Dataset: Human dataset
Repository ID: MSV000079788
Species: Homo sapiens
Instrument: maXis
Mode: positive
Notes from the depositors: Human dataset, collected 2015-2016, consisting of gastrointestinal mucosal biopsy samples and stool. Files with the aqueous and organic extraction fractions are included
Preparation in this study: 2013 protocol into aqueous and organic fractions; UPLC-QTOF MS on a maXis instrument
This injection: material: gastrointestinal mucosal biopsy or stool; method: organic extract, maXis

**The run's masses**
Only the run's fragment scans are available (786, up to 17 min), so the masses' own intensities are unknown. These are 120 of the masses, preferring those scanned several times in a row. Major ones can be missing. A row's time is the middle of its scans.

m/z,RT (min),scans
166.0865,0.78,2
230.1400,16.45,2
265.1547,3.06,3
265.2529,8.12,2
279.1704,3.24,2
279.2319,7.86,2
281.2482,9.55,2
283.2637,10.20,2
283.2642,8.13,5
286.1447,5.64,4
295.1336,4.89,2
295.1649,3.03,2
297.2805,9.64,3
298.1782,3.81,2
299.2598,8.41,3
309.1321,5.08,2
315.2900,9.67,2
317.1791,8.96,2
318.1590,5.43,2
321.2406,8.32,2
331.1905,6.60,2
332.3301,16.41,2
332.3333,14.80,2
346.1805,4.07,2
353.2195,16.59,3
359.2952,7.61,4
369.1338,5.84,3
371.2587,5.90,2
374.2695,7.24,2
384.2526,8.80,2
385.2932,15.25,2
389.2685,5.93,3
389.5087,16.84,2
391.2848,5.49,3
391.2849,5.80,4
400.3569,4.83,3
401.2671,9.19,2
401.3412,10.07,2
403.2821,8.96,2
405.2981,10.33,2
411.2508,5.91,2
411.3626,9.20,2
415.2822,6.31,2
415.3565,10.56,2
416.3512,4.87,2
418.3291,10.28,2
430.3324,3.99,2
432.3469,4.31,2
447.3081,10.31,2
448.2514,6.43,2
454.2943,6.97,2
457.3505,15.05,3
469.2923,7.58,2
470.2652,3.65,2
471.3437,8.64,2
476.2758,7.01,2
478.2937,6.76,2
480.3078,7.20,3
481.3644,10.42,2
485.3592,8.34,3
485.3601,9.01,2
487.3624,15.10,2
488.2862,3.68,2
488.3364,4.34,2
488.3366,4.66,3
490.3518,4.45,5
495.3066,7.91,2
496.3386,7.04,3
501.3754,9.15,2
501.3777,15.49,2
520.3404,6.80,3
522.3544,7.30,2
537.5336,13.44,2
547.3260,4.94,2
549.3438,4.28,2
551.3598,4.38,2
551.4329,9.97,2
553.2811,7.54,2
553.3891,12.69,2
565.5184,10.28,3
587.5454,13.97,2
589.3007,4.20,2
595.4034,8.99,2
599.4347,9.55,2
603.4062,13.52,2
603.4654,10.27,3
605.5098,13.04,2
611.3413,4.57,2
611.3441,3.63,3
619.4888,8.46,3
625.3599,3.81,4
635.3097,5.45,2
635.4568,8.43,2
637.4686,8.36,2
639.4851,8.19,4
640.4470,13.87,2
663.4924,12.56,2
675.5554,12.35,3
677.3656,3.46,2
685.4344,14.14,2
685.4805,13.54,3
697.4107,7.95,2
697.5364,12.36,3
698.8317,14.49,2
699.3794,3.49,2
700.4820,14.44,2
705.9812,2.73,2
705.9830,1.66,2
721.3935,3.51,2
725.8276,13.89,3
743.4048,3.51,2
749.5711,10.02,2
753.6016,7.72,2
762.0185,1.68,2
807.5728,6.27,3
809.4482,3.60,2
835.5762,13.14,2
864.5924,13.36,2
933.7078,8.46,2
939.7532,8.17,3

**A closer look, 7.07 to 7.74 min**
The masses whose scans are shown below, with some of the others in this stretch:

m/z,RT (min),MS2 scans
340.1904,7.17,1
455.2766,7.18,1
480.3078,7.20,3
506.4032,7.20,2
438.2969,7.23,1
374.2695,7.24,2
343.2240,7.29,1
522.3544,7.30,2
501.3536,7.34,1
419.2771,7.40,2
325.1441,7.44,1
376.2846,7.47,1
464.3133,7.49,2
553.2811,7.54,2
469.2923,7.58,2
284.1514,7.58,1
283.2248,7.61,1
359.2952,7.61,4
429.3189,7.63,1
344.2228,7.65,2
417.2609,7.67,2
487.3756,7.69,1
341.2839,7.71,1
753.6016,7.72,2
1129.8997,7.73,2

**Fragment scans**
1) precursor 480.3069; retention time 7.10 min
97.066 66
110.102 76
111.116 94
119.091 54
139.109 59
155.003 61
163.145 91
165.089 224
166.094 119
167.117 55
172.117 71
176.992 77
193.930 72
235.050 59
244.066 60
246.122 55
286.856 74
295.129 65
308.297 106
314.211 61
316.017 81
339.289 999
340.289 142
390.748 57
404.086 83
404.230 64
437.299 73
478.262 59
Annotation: Peaks explained: 339.289 C21H39O3+, 165.089 C10H13O2+, 111.116 C8H15+. Lipid: LPE 18:1 (C23H46NO7P, [M+H]+). The chain is known only by its carbons and double bonds.

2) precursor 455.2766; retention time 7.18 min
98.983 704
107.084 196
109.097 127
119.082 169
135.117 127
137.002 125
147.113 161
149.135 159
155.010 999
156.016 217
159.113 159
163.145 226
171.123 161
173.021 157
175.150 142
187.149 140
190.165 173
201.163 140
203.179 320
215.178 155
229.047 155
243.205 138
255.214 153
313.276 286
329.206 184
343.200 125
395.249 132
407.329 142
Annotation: C21H44O8P+; most likely C21H43O8P as [M+H]+. No structure assigned. This scan alone may not settle the call. Confidence 0.90.

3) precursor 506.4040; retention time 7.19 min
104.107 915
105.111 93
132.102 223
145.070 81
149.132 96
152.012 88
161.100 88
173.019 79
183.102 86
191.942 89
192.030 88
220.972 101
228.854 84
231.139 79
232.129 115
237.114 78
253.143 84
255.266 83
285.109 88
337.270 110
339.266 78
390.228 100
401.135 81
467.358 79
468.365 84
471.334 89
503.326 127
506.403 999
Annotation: Small ions: 149.132 C11H17+, 104.107 C5H14NO+. Often a marker: 104.107 (choline); isomers are possible. Candidate ion formulas, none certain: C27H56NO7+, score 0.30.

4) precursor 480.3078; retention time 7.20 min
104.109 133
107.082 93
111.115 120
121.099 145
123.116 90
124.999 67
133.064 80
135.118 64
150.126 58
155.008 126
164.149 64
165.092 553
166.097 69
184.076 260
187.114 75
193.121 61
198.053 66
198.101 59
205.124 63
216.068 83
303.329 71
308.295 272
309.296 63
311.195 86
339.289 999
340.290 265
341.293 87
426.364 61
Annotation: Peaks explained: 339.289 C21H39O3+, 165.092 C10H13O2+. The ion is C23H47NO7P+. Confidence 0.99.

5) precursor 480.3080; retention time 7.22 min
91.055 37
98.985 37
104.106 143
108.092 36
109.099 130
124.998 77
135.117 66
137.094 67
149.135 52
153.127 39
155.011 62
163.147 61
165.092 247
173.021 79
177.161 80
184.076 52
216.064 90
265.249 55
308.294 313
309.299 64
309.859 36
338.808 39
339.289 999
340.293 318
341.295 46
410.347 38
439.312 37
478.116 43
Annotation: The ion is C23H47NO7P+. Confidence 1.00.

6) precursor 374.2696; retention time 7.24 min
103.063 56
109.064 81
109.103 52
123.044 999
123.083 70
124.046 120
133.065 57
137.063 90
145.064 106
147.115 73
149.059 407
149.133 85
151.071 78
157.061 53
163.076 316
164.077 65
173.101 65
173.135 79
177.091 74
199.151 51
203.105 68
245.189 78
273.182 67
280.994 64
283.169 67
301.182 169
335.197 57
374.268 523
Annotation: Best ion formula, uncertain: C23H36NO3+. Confidence 0.77.

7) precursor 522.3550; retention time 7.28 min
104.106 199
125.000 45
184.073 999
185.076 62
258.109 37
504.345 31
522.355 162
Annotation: Peaks explained: 184.073 C5H15NO4P+, 125.000 C2H6O4P+, 104.106 C5H14NO+. Fragments are those of a lysophosphatidylcholine. Mass fits LPC 18:1, C26H52NO7P, as [M+H]+.

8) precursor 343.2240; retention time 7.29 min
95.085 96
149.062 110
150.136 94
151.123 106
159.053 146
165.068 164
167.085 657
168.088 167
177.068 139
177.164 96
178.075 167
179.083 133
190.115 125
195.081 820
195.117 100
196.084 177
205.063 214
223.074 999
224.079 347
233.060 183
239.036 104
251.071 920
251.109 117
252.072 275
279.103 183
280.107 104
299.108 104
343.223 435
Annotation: Small ions: 151.123 C9H15N2+, 95.085 C7H11+.

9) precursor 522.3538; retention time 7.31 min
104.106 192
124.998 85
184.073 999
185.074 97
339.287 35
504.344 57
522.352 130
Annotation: Peaks explained: 504.344 C26H51NO6P+, 184.073 C5H15NO4P+, 124.998 C2H6O4P+, 104.106 C5H14NO+. Level 3: LPC 18:1 | C26H52NO7P | [M+H]+.

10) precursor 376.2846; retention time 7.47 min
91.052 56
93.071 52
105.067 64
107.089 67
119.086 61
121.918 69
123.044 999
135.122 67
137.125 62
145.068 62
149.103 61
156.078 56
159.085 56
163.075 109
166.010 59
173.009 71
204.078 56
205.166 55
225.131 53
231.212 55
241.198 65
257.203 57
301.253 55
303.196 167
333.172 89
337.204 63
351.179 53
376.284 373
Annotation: Assigned ions: 303.196 C19H27O3+, 163.075 C10H11O2+, 123.044 C7H7O2+. Best ion formula, uncertain: C23H38NO3+. Confidence 0.80.

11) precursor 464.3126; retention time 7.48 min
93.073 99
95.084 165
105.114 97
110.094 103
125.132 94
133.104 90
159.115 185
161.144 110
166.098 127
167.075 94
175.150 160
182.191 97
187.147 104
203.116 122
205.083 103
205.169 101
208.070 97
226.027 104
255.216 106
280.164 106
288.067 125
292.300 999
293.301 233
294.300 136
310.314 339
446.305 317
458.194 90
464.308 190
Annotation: Assigned product ions: 446.305 C23H45NO5P+, 292.300 C20H38N+. Best ion formula, uncertain: C23H47NO6P+.

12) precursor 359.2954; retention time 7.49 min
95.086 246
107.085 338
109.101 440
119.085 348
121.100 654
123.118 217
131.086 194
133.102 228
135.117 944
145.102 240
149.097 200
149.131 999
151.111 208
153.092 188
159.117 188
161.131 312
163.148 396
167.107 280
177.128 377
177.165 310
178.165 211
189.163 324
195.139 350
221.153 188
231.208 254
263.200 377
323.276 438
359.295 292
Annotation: The ion is C24H39O2+. Confidence 1.00.

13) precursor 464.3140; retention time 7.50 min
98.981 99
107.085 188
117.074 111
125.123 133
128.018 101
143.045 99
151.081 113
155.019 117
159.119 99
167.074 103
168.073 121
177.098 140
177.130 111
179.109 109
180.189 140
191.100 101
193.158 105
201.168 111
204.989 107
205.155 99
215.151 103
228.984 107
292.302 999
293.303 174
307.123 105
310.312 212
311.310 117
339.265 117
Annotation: Best ion formula, uncertain: C23H47NO6P+. This scan alone may not settle the call. Confidence 0.86.

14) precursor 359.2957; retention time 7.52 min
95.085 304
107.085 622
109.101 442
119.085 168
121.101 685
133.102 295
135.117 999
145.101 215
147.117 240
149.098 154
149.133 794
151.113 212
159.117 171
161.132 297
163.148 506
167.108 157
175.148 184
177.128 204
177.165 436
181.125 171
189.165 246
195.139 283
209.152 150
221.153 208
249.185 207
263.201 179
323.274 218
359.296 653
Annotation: The ion is C24H39O2+. Confidence 1.00.

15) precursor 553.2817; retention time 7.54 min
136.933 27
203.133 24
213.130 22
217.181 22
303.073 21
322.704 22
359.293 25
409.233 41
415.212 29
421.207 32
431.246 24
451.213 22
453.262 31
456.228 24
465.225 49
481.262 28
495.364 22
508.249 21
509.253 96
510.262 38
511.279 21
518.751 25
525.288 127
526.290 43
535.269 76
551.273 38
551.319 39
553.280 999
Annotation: Losses from the precursor: H2O to 535.269, CO to 525.288.

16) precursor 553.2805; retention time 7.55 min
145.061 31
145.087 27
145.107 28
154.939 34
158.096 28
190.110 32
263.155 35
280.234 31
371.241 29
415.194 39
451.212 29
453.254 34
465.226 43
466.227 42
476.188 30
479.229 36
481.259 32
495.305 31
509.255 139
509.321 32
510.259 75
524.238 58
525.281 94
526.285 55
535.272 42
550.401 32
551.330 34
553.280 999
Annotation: Losses from the precursor: H2O to 535.272. Small ions: 158.096 C11H12N+, 145.107 C5H13N4O+. Candidate ion formulas, none certain: C33H37N4O4+, score 0.10.

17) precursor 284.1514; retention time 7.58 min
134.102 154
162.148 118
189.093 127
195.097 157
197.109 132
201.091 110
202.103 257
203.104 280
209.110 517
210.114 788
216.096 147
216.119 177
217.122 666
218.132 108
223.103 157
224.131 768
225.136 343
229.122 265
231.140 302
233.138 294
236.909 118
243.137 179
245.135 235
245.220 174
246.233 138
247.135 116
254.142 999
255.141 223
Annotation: Losses from the precursor: CH2O to 254.142, C2H4O2 to 224.131. Small ions: 162.148 C8H20NO2+.

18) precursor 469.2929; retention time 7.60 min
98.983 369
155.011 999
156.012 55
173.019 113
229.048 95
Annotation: A weak lead: LPG O-16:1, C22H45O8P, [M+H]+. Confidence 0.67.

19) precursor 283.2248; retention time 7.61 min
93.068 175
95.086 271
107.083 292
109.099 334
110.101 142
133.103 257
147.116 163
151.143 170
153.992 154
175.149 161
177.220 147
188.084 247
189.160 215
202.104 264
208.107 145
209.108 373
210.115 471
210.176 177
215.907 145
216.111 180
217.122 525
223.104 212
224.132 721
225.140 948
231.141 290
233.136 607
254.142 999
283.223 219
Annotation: Small ions: 95.086 C7H11+.

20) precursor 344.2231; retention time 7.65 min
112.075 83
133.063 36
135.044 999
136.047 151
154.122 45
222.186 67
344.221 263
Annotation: Fragments: 222.186 C14H24NO+, 154.122 C9H16NO+, 135.044 C8H7O2+, 112.075 C6H10NO+. Formula C21H29NO3, ion [M+H]+. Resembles Piperolein B (O=C(CCCCCCC=Cc1ccc2c(c1)OCO2)N1CCCCC1) but not peak for peak; possibly an isomer.

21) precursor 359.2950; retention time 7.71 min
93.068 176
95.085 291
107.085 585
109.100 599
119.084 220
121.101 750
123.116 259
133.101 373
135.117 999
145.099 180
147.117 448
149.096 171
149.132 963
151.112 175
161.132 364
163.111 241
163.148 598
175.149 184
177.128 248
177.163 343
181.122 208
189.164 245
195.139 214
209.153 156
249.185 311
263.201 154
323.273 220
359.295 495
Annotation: Fragment formulas: 163.148 C12H19+, 149.132 C11H17+, 135.117 C10H15+, 121.101 C9H13+, 109.100 C8H13+, 107.085 C8H11+. The ion is C24H39O2+. Confidence 1.00.

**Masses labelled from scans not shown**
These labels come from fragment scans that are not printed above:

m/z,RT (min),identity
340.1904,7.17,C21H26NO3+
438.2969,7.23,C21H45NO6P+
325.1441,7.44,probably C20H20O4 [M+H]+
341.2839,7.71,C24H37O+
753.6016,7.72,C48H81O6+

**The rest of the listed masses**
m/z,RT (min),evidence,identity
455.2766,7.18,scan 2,probably C21H43O8P [M+H]+
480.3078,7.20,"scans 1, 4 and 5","LPE 18:1, C23H46NO7P [M+H]+"
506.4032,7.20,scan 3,unknown
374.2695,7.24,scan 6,tentatively C23H36NO3+
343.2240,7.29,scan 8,unknown
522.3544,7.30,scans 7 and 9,"LPC 18:1, C26H52NO7P [M+H]+"
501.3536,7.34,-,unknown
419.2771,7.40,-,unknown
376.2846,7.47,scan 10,tentatively C23H38NO3+
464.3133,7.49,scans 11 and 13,tentatively C23H47NO6P+
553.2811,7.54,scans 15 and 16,unknown
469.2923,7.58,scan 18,"tentatively LPG O-16:1, C22H45O8P [M+H]+"
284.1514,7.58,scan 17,unknown
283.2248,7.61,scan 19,unknown
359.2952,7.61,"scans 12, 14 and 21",C24H39O2+
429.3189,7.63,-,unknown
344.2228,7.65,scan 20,"tentatively Piperolein B or an isomer, C21H29NO3 [M+H]+"
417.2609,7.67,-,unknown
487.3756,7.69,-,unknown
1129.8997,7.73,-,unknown